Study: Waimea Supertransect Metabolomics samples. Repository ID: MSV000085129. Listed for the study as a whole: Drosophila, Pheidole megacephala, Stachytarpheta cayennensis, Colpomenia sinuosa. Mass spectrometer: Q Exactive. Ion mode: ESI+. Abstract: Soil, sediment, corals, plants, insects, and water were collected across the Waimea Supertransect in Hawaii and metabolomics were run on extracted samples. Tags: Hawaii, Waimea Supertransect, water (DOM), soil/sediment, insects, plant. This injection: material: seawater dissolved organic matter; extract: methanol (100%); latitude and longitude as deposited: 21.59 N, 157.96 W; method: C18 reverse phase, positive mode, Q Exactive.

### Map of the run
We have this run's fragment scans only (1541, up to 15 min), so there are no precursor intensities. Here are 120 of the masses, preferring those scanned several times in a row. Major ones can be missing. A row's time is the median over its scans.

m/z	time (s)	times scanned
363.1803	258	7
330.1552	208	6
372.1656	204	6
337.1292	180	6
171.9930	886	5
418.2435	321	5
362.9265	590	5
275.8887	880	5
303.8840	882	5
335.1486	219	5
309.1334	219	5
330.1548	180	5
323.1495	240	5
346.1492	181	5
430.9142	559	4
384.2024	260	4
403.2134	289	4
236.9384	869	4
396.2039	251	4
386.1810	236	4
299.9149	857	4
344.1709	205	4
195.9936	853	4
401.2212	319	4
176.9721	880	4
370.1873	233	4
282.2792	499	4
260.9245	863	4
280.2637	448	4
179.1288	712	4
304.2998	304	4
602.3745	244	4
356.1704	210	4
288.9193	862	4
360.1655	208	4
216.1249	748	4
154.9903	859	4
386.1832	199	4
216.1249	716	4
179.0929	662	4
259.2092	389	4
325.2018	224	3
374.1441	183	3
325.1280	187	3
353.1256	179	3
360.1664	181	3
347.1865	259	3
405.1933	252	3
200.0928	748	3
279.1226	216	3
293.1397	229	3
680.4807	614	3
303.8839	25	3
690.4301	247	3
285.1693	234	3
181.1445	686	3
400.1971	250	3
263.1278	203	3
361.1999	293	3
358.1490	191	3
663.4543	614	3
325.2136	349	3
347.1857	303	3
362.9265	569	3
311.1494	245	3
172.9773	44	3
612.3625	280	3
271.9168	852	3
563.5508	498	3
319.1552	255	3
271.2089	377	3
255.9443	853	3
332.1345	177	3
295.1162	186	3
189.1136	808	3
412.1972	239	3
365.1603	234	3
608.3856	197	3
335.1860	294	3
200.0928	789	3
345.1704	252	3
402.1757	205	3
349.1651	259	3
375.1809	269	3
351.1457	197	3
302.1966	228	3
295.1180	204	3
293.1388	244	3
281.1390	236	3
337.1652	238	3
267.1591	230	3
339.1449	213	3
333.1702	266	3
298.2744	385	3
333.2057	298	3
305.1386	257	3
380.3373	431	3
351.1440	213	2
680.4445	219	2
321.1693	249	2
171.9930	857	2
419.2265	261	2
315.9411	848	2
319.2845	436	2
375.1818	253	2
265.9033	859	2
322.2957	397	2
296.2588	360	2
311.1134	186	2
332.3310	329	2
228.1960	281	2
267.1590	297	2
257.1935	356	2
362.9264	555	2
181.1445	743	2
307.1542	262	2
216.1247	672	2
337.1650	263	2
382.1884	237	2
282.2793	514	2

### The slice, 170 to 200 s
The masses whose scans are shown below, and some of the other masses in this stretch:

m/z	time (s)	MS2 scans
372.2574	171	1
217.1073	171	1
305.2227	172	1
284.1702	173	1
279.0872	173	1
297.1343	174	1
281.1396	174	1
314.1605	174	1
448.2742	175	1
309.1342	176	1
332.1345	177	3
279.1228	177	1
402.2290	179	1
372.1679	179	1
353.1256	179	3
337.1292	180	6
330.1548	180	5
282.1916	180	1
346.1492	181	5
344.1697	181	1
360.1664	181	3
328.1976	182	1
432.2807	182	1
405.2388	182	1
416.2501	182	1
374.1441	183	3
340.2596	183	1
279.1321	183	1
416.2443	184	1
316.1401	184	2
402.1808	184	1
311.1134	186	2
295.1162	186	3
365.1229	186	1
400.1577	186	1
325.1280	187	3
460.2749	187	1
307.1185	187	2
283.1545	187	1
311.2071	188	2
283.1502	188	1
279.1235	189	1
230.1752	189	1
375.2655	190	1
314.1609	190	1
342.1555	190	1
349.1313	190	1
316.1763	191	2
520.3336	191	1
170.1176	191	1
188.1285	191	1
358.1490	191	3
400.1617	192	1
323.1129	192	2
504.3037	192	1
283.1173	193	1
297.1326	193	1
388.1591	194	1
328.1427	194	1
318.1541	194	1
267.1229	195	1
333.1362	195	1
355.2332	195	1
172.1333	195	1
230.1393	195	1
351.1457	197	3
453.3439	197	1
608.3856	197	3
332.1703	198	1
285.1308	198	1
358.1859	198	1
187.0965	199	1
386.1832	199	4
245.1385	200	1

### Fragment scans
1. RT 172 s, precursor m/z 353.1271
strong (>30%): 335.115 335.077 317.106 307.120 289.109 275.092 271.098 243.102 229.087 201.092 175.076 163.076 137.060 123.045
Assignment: Mass differences fit 2 H2O to 317.106.

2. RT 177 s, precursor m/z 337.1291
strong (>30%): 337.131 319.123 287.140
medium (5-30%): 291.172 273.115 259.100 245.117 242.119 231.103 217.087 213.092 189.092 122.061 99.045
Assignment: Probably not a sample metabolite as such: calcium adduct ion, CaC14H26O5Na+. Confidence 0.58.

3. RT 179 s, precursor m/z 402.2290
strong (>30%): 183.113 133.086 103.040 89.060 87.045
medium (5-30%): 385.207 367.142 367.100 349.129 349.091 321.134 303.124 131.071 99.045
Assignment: Small ions: 103.040 C4H7O3+, 89.060 C4H9O2+, 87.045 C4H7O2+. Possible markers: 89.060 (polyethylene glycol unit).

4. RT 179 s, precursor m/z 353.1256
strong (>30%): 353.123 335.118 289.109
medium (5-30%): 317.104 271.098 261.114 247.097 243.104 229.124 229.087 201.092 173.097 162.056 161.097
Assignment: Mass differences fit 2 H2O to 317.104.

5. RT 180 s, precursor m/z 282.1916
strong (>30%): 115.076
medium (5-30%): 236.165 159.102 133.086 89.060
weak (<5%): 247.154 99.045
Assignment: Likely formula C12H24O6 ([M+NH4]+, ion C12H28NO6+). Confidence 0.99.
Peak assignments: 89.060 C4H9O2+ (loss of C8H19NO4); 99.045 C5H7O2+; 115.076 C6H11O2+; 133.086 C6H13O3+ (loss of C6H15NO3); 247.154 C12H23O5+ (loss of H2O + NH3)
Candidates for C12H24O6 [M+NH4]+, with the chance of each: 0.26 2-[2-[2-(2-hydroxyethoxy)ethoxy]ethoxy]ethyl butanoate, CCCC(=O)OCCOCCOCCOCCO; 0.13 CC(=O)CCOCCOCCOCCOCCO; 0.13 CC(C)C(=O)OCCOCCOCCOCCO; 0.48 none of these

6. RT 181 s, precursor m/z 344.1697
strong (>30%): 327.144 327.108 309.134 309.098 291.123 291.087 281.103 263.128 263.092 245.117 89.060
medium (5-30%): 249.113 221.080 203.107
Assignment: Likely formula C16H22O7 ([M+NH4]+, ion C16H26NO7+). Confidence 0.97.
Peak assignments: 89.060 C4H9O2+; 203.107 C13H15O2+; 249.113 C14H17O4+; 263.092 C14H15O5+; 263.128 C15H19O4+; 281.103 C14H17O6+; 291.123 C16H19O5+ (loss of 2 H2O + NH3); 309.134 C16H21O6+ (loss of H2O + NH3); 327.144 C16H23O7+ (loss of NH3)

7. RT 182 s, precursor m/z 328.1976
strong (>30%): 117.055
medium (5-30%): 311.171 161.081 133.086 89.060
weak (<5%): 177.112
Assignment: [M+NH4]+ of C13H26O8; a weak lead is COC(=O)COCCOCCOCCOCCOCCO or something close to it. This scan alone may not settle the call. Confidence 0.51.
Peak assignments: 89.060 C4H9O2+; 117.055 C5H9O3+; 133.086 C6H13O3+ (loss of C7H17NO5); 161.081 C7H13O4+; 177.112 C8H17O4+ (loss of C5H13NO4); 311.171 C13H27O8+ (loss of NH3)
Candidates for C13H26O8 [M+NH4]+, with the chance of each: 0.19 COC(=O)COCCOCCOCCOCCOCCO; 0.81 none of these

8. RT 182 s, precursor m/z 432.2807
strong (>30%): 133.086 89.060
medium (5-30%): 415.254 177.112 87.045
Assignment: [M+NH4]+ of C18H38O10, probably Nonaethylene glycol, OCCOCCOCCOCCOCCOCCOCCOCCOCCO. Confidence 0.88. Likely class: Organooxygen compounds.
Peak assignments: 87.045 C4H7O2+; 89.060 C4H9O2+; 133.086 C6H13O3+; 177.112 C8H17O4+; 415.254 C18H39O10+ (loss of NH3)
Candidates for C18H38O10 [M+NH4]+, with the chance of each: 0.88 Nonaethylene glycol, OCCOCCOCCOCCOCCOCCOCCOCCOCCO; 0.12 none of these

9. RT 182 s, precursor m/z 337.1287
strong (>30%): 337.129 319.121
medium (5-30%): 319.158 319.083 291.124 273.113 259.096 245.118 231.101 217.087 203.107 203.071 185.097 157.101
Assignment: Composition C17H21O7+; not identified further. Confidence 0.99.
Peak assignments: 157.101 C12H13+ (loss of C5H8O7); 185.097 C13H13O+ (loss of C4H8O6); 203.071 C12H11O3+ (loss of C5H10O4); 203.107 C13H15O2+ (loss of C4H6O5); 217.087 C13H13O3+ (loss of C4H8O4); 245.118 C15H17O3+ (loss of C2H4O4); 273.113 C16H17O4+ (loss of CH2O2 + H2O); 291.124 C16H19O5+ (loss of CH2O2); 337.129 C17H21O7+ (precursor)

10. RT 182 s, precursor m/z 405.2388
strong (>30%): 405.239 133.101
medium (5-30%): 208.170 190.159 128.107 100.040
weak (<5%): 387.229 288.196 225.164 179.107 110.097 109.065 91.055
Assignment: Best ion formula, uncertain: C22H33N2O5+. Confidence 0.65.
Peak assignments: 91.055 C7H7+; 100.040 C4H6NO2+; 109.065 C7H9O+; 110.097 C7H12N+; 128.107 C7H14NO+; 133.101 C10H13+; 179.107 C11H15O2+; 190.159 C13H20N+; 208.170 C13H22NO+ (loss of C9H11NO4); 225.164 C17H21+ (loss of C5H12N2O5); 288.196 C18H26NO2+ (loss of C4H7NO3); 387.229 C22H31N2O4+ (loss of H2O); 405.239 C22H33N2O5+ (precursor)

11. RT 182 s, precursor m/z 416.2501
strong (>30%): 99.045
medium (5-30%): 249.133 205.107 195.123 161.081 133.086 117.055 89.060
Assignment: Likely formula C17H34O10 ([M+NH4]+, ion C17H38NO10+). Confidence 0.91. Likely class: Carboxylic acids and derivatives.
Peak assignments: 89.060 C4H9O2+; 99.045 C5H7O2+; 117.055 C5H9O3+; 133.086 C6H13O3+; 161.081 C7H13O4+; 195.123 C8H19O5+; 205.107 C9H17O5+
Candidates for C17H34O10 [M+NH4]+, with the chance of each: 0.26 O=C(O)CCOCCOCCOCCOCCOCCOCCOCCO; 0.05 O=C(CCOCCOCCOCCOCCOCCOCCO)OCCO (in silico); 0.03 O=C(CCOCCOCCOCCOCCO)OCCOCCOCCO (in silico); 0.66 none of these

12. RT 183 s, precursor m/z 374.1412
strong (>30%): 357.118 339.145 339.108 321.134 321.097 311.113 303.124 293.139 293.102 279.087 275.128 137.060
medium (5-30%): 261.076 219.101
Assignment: Best ion formula, uncertain: C14H25NNaO9+. This ion alone may not settle the call. Confidence 0.84.
Peak assignments: 137.060 C8H9O2+; 279.087 C14H15O6+; 311.113 C13H20NaO7+ (loss of CH5NO2); 357.118 C14H22NaO9+ (loss of NH3)

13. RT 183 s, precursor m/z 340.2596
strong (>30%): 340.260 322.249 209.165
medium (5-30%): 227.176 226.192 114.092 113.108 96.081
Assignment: [M+H]+ of C18H33N3O3, probably O=C1CCCCCNC(=O)CCCCCNC(=O)CCCCCN1. Confidence 0.75. Likely class: Lactams.
Peak assignments: 96.081 C6H10N+; 113.108 C6H13N2+; 114.092 C6H12NO+; 209.165 C12H21N2O+ (loss of C6H13NO2); 226.192 C12H24N3O+ (loss of C6H10O2); 227.176 C12H23N2O2+ (loss of C6H11NO); 322.249 C18H32N3O2+ (loss of H2O); 340.260 C18H34N3O3+ (precursor)
Candidates for C18H33N3O3 [M+H]+, with the chance of each: 0.75 O=C1CCCCCNC(=O)CCCCCNC(=O)CCCCCN1; 0.25 none of these

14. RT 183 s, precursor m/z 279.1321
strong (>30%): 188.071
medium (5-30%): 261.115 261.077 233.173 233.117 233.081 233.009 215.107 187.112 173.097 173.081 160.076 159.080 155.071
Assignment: No confident match or formula.

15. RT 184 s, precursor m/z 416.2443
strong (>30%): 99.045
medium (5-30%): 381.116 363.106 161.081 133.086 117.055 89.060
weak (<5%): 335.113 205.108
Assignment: Best ion formula, uncertain: C24H34NO5+. This spectrum alone may not be enough to confirm it. Confidence 0.52.
Peak assignments: 99.045 C5H7O2+; 117.055 C5H9O3+; 161.081 C7H13O4+; 205.108 C9H17O5+

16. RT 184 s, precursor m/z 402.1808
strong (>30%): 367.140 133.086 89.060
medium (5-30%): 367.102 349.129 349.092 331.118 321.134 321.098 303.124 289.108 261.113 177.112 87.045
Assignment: Small ions: 89.060 C4H9O2+, 87.045 C4H7O2+. Possible markers: 89.060 (polyethylene glycol unit).

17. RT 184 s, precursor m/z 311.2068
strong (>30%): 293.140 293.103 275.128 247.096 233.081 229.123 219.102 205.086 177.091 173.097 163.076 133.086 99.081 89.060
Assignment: Likely formula C14H30O7 ([M+H]+, ion C14H31O7+). Much of the strong signal is not assigned to this ion.

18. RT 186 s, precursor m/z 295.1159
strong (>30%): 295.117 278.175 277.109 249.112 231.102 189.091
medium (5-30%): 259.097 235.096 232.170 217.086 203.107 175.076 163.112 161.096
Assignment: Likely formula C15H18O6 ([M+H]+, ion C15H19O6+). This scan alone may not settle the call. Confidence 0.75.
Peak assignments: 161.096 C11H13O+ (loss of C4H6O5); 163.112 C11H15O+ (loss of C4H4O5); 175.076 C11H11O2+ (loss of C4H8O4); 189.091 C12H13O2+ (loss of C3H6O4); 203.107 C13H15O2+ (loss of C2H4O4); 217.086 C13H13O3+ (loss of C2H6O3); 231.102 C14H15O3+ (loss of CH2O2 + H2O); 249.112 C14H17O4+ (loss of CH2O2); 259.097 C15H15O4+ (loss of 2 H2O); 277.109 C15H17O5+ (loss of H2O); 295.117 C15H19O6+ (precursor)

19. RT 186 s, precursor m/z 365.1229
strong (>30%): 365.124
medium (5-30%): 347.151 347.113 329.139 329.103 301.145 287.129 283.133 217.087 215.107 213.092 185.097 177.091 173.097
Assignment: Best ion formula, uncertain: C18H21O8+. Confidence 0.85.
Peak assignments: 173.097 C12H13O+ (loss of C6H8O7); 177.091 C11H13O2+ (loss of C7H8O6); 185.097 C13H13O+ (loss of C5H8O7); 213.092 C14H13O2+ (loss of C4H8O6); 215.107 C14H15O2+ (loss of C4H6O6); 217.087 C13H13O3+ (loss of C5H8O5); 287.129 C17H19O4+ (loss of CH2O4); 329.103 C18H17O6+ (loss of 2 H2O); 347.113 C18H19O7+ (loss of H2O); 365.124 C18H21O8+ (precursor)

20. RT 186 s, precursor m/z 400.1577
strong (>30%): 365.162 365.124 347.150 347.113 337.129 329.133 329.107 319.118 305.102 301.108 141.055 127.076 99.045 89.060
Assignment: Composition C18H26NO9+; not identified further. Confidence 1.00.
Peak assignments: 89.060 C4H9O2+; 99.045 C5H7O2+; 127.076 C7H11O2+; 141.055 C7H9O3+; 301.108 C17H17O5+; 305.102 C16H17O6+; 319.118 C17H19O6+; 337.129 C17H21O7+ (loss of CH5NO2); 347.113 C18H19O7+ (loss of 2 H2O + NH3); 365.124 C18H21O8+ (loss of H2O + NH3)

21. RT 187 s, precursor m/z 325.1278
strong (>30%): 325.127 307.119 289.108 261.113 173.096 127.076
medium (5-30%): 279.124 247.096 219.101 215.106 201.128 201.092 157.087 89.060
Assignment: Composition C16H21O7+; not identified further. Confidence 1.00.
Peak assignments: 89.060 C4H9O2+; 127.076 C7H11O2+ (loss of C9H10O5); 157.087 C8H13O3+ (loss of C8H8O4); 173.096 C12H13O+ (loss of C4H8O6); 201.092 C13H13O2+ (loss of C3H8O5); 201.128 C14H17O+ (loss of C2H4O6); 215.106 C14H15O2+ (loss of C2H6O5); 261.113 C15H17O4+ (loss of CH2O2 + H2O); 279.124 C15H19O5+ (loss of CH2O2); 289.108 C16H17O5+ (loss of 2 H2O); 307.119 C16H19O6+ (loss of H2O); 325.127 C16H21O7+ (precursor)

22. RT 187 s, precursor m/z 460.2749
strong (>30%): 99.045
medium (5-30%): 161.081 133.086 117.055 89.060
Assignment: Likely formula C19H38O11 ([M+NH4]+, ion C19H42NO11+). Confidence 0.89.
Peak assignments: 89.060 C4H9O2+; 99.045 C5H7O2+; 117.055 C5H9O3+; 133.086 C6H13O3+; 161.081 C7H13O4+

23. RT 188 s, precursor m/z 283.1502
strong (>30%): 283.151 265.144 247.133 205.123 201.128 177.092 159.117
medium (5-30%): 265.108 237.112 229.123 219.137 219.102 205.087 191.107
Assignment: Small ions: 159.117 C12H15+.

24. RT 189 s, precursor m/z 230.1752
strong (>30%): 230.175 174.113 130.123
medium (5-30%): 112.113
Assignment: [M+H]+ of C12H23NO3, probably Icaridin, CCC(C)OC(=O)N1CCCCC1CCO. Confidence 0.81. Likely class: Piperidines.
Peak assignments: 112.113 C7H14N+ (loss of C5H10O3); 130.123 C7H16NO+ (loss of C5H8O2); 174.113 C8H16NO3+ (loss of C4H8); 230.175 C12H24NO3+ (precursor)
Candidates for C12H23NO3 [M+H]+, with the chance of each: 0.81 Icaridin, CCC(C)OC(=O)N1CCCCC1CCO; 0.19 none of these

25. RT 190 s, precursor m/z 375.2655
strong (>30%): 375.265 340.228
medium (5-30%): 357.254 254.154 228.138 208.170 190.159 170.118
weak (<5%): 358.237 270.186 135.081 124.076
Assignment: Likely formula C22H34N2O3 ([M+H]+, ion C22H35N2O3+). Confidence 0.84.
Peak assignments: 124.076 C7H10NO+; 135.081 C9H11O+; 170.118 C9H16NO2+; 190.159 C13H20N+ (loss of C9H15NO3); 208.170 C13H22NO+ (loss of C9H13NO2); 228.138 C15H18NO+ (loss of C7H17NO2); 270.186 C18H24NO+ (loss of C4H11NO2); 340.228 C22H30NO2+ (loss of H2O + NH3); 357.254 C22H33N2O2+ (loss of H2O); 375.265 C22H35N2O3+ (precursor)

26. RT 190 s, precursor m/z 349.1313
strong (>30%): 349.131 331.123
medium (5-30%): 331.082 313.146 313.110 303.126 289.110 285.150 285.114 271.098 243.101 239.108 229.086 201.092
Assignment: Mass differences fit H2O to 331.123, 2 H2O to 313.110, CH2O2 to 303.126, C2H4O2 to 289.110.

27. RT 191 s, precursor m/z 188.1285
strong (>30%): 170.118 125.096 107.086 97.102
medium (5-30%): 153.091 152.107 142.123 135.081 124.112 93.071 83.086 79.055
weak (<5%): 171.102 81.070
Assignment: Tentatively 9-amino-9-oxononanoic acid, NC(=O)CCCCCCCC(=O)O (C9H17NO3, [M+H]+). Confidence 0.53. Likely class: Fatty Acyls.
Peak assignments: 79.055 C6H7+; 81.070 C6H9+ (loss of C3H9NO3); 83.086 C6H11+ (loss of C3H7NO3); 93.071 C7H9+; 97.102 C7H13+ (loss of C2H5NO3); 107.086 C8H11+; 124.112 C8H14N+ (loss of CH2O2 + H2O); 125.096 C8H13O+ (loss of CH5NO2); 135.081 C9H11O+ (loss of 2 H2O + NH3); 142.123 C8H16NO+ (loss of CH2O2); 152.107 C9H14NO+ (loss of 2 H2O); 153.091 C9H13O2+ (loss of H2O + NH3); 170.118 C9H16NO2+ (loss of H2O); 171.102 C9H15O3+ (loss of NH3)
Candidates for C9H17NO3 [M+H]+, with the chance of each: 0.53 9-amino-9-oxononanoic acid, NC(=O)CCCCCCCC(=O)O; 0.07 8-amino-7-oxononanoic acid, CC(N)C(=O)CCCCCC(=O)O; 0.05 8-amino-2-methyl-8-oxooctanoic acid, CC(CCCCCC(N)=O)C(=O)O; 0.35 none of these

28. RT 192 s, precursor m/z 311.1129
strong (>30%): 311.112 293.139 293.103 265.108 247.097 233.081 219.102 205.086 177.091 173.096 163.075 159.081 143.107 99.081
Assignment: Composition C15H19O7+; not identified further. Confidence 1.00.
Peak assignments: 99.081 C6H11O+; 143.107 C8H15O2+ (loss of C7H4O5); 159.081 C11H11O+ (loss of C4H8O6); 163.075 C10H11O2+ (loss of C5H8O5); 173.096 C12H13O+ (loss of C3H6O6); 177.091 C11H13O2+ (loss of C4H6O5); 205.086 C12H13O3+ (loss of C3H6O4); 219.102 C13H15O3+ (loss of C2H4O4); 233.081 C13H13O4+ (loss of C2H6O3); 247.097 C14H15O4+ (loss of CH2O2 + H2O); 265.108 C14H17O5+ (loss of CH2O2); 293.103 C15H17O6+ (loss of H2O); 311.112 C15H19O7+ (precursor)

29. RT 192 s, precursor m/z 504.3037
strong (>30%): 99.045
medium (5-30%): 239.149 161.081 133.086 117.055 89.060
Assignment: Likely formula C21H42O12 ([M+NH4]+, ion C21H46NO12+). Confidence 0.94. Likely class: Carboxylic acids and derivatives.
Peak assignments: 89.060 C4H9O2+; 99.045 C5H7O2+; 117.055 C5H9O3+; 133.086 C6H13O3+; 161.081 C7H13O4+; 239.149 C10H23O6+
Candidates for C21H42O12 [M+NH4]+, with the chance of each: 0.26 O=C(O)CCOCCOCCOCCOCCOCCOCCOCCOCCOCCO; 0.07 O=C(CCOCCOCCOCCOCCOCCOCCOCCOCCO)OCCO (in silico); 0.67 none of these

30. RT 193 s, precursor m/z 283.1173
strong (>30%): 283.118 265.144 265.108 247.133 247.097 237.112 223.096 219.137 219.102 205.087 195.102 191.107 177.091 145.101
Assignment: Composition C14H19O6+; not identified further. Confidence 0.99.
Peak assignments: 145.101 C11H13+ (loss of C3H6O6); 177.091 C11H13O2+ (loss of C3H6O4); 191.107 C12H15O2+ (loss of C2H4O4); 195.102 C11H15O3+ (loss of C3H4O3); 205.087 C12H13O3+ (loss of C2H6O3); 219.102 C13H15O3+ (loss of CH2O2 + H2O); 247.097 C14H15O4+ (loss of 2 H2O); 265.108 C14H17O5+ (loss of H2O); 283.118 C14H19O6+ (precursor)

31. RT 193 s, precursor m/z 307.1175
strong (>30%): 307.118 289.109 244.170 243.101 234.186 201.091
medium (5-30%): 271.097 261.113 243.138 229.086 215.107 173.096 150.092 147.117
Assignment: Likely formula C16H18O6 ([M+H]+, ion C16H19O6+). Confidence 0.80.
Peak assignments: 147.117 C11H15+ (loss of C5H4O6); 173.096 C12H13O+ (loss of C4H6O5); 201.091 C13H13O2+ (loss of C3H6O4); 215.107 C14H15O2+ (loss of C2H4O4); 229.086 C14H13O3+ (loss of C2H6O3); 243.101 C15H15O3+ (loss of CH2O2 + H2O); 261.113 C15H17O4+ (loss of CH2O2); 271.097 C16H15O4+ (loss of 2 H2O); 289.109 C16H17O5+ (loss of H2O); 307.118 C16H19O6+ (precursor)

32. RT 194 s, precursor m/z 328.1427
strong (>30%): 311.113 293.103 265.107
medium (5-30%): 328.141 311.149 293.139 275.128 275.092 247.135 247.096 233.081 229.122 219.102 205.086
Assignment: Unassigned.

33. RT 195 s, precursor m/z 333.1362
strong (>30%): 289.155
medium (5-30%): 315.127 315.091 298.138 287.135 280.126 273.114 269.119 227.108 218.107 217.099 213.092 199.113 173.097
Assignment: Mass differences fit H2O to 315.127. Formula candidates: C17H22N2O3P+ 0.55. If right, neutral C17H21N2O3P, [M+H]+.

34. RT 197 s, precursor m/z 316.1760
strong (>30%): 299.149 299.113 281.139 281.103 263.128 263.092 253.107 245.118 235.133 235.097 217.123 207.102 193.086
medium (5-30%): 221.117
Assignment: Likely formula C15H22O6 ([M+NH4]+, ion C15H26NO6+). Confidence 0.99.
Peak assignments: 207.102 C12H15O3+; 217.123 C14H17O2+; 221.117 C13H17O3+; 235.097 C13H15O4+; 235.133 C14H19O3+; 245.118 C15H17O3+; 253.107 C13H17O5+; 263.128 C15H19O4+ (loss of 2 H2O + NH3); 281.139 C15H21O5+ (loss of H2O + NH3); 299.149 C15H23O6+ (loss of NH3)

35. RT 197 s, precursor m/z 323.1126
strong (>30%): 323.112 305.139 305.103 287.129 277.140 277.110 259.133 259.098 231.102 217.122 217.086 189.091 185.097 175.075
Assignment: Best ion formula, uncertain: C16H19O7+. This scan alone may not settle the call. Confidence 0.77.
Peak assignments: 175.075 C11H11O2+ (loss of C5H8O5); 185.097 C13H13O+ (loss of C3H6O6); 189.091 C12H13O2+ (loss of C4H6O5); 217.086 C13H13O3+ (loss of C3H6O4); 231.102 C14H15O3+ (loss of C2H4O4); 259.098 C15H15O4+ (loss of CH2O2 + H2O); 305.103 C16H17O6+ (loss of H2O); 323.112 C16H19O7+ (precursor)

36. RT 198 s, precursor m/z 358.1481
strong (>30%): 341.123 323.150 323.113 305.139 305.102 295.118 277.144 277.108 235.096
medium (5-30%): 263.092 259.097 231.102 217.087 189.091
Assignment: Likely formula C16H20O8 ([M+NH4]+, ion C16H24NO8+). Confidence 0.98.
Peak assignments: 189.091 C12H13O2+ (loss of C4H11NO6); 217.087 C13H13O3+; 231.102 C14H15O3+; 235.096 C13H15O4+ (loss of C3H9NO4); 259.097 C15H15O4+; 263.092 C14H15O5+; 277.108 C15H17O5+; 295.118 C15H19O6+ (loss of CH5NO2); 305.102 C16H17O6+ (loss of 2 H2O + NH3); 323.113 C16H19O7+ (loss of H2O + NH3); 341.123 C16H21O8+ (loss of NH3)

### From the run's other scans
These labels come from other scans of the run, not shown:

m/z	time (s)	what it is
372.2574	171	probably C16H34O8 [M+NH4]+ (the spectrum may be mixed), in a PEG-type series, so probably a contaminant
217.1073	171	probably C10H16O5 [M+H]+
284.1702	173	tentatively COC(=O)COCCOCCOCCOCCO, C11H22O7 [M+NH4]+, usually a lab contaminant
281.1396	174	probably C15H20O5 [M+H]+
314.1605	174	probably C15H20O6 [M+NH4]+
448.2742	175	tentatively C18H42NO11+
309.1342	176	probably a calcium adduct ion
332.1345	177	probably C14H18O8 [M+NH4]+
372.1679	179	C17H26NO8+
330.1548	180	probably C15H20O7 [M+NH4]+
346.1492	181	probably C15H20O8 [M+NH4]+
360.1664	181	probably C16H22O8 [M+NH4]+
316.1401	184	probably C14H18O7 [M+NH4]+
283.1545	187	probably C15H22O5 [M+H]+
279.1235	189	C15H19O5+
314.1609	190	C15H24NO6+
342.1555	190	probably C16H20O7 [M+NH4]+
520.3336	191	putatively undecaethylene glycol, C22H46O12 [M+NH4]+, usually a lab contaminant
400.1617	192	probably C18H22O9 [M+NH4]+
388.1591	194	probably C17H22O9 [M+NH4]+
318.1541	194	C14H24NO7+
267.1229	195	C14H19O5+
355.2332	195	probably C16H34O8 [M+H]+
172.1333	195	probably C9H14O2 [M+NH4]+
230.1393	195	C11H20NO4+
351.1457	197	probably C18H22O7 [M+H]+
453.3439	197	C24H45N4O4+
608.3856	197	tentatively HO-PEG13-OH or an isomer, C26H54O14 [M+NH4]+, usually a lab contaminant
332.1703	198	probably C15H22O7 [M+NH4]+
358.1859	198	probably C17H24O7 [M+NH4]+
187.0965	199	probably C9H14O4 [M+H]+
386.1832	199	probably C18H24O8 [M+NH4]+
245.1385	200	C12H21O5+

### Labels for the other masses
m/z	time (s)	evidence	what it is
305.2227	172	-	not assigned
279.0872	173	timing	probably [M+H-2H2O]+ of the molecule that gives 332.1345 (C14H18O8)
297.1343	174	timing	probably [M+H]+ of the molecule that gives 314.1605 (C15H20O6)
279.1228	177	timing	probably [M+H-H2O]+ of the molecule that gives 314.1605 (C15H20O6)
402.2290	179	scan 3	not assigned
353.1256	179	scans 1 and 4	not assigned
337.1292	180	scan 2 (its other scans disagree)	probably a calcium adduct ion
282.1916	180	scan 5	probably C12H24O6 [M+NH4]+
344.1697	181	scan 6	probably C16H22O7 [M+NH4]+
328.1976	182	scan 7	tentatively COC(=O)COCCOCCOCCOCCOCCO or an isomer, C13H26O8 [M+NH4]+, usually a lab contaminant
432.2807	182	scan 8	likely Nonaethylene glycol, C18H38O10 [M+NH4]+, usually a lab contaminant
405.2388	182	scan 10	tentatively C22H33N2O5+
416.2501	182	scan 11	probably C17H34O10 [M+NH4]+
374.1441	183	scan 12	tentatively C14H25NNaO9+
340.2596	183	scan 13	likely O=C1CCCCCNC(=O)CCCCCNC(=O)CCCCCN1, C18H33N3O3 [M+H]+, usually a lab contaminant
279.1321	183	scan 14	not assigned
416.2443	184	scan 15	tentatively C24H34NO5+
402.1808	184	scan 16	not assigned
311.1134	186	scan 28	C15H19O7+
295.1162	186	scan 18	probably C15H18O6 [M+H]+
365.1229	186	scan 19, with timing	tentatively C18H21O8+, though it may just be [M+Na]+ of the molecule that gives 360.1664 (C16H22O8)
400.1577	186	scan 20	C18H26NO9+
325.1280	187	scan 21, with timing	probably [M+H]+ of the molecule that gives 342.1555 (C16H20O7)
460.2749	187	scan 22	probably C19H38O11 [M+NH4]+
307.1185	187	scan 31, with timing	probably [M+H-H2O]+ of the molecule that gives 342.1555 (C16H20O7)
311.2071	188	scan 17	probably C14H30O7 [M+H]+ (the spectrum may be mixed)
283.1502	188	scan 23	not assigned
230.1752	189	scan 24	likely Icaridin, C12H23NO3 [M+H]+
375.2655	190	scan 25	probably C22H34N2O3 [M+H]+
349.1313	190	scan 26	not assigned
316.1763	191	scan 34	probably C15H22O6 [M+NH4]+
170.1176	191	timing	probably [M+H-H2O]+ of the molecule that gives 188.1285 (tentatively 9-amino-9-oxononanoic acid)
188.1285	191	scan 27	tentatively 9-amino-9-oxononanoic acid, C9H17NO3 [M+H]+
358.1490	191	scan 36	probably C16H20O8 [M+NH4]+
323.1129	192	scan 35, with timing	probably [M+H-H2O]+ of the molecule that gives 358.1490 (C16H20O8)
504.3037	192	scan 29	probably C21H42O12 [M+NH4]+
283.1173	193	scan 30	C14H19O6+
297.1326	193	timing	probably [M+H-H2O]+ of the molecule that gives 332.1703 (C15H22O7)
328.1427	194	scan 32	not assigned
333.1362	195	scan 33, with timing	probably [M+H-H2O]+ of the molecule that gives 351.1457 (C18H22O7)
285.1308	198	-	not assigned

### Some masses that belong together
- At 174 s, 3 masses probably come from one molecule, C15H20O6: 314.1605 [M+NH4]+, 297.1343 [M+H]+ and 279.1228 [M+H-H2O]+.
- At 177 s, 2 masses probably come from one molecule, C14H18O8: 332.1345 [M+NH4]+ and 279.0872 [M+H-2H2O]+.
- At 190 s, 3 masses probably come from one molecule, C16H20O7: 342.1555 [M+NH4]+, 325.1280 [M+H]+ and 307.1185 [M+H-H2O]+.
- At 191 s, 2 masses probably come from one molecule, tentatively 9-amino-9-oxononanoic acid (C9H17NO3): 188.1285 [M+H]+ and 170.1176 [M+H-H2O]+.
- At 191 s, 2 masses probably come from one molecule, C16H20O8: 358.1490 [M+NH4]+ and 323.1129 [M+H-H2O]+.
- At 197 s, 2 masses probably come from one molecule, C18H22O7: 351.1457 [M+H]+ and 333.1362 [M+H-H2O]+.
- At 198 s, 2 masses probably come from one molecule, C15H22O7: 332.1703 [M+NH4]+ and 297.1326 [M+H-H2O]+.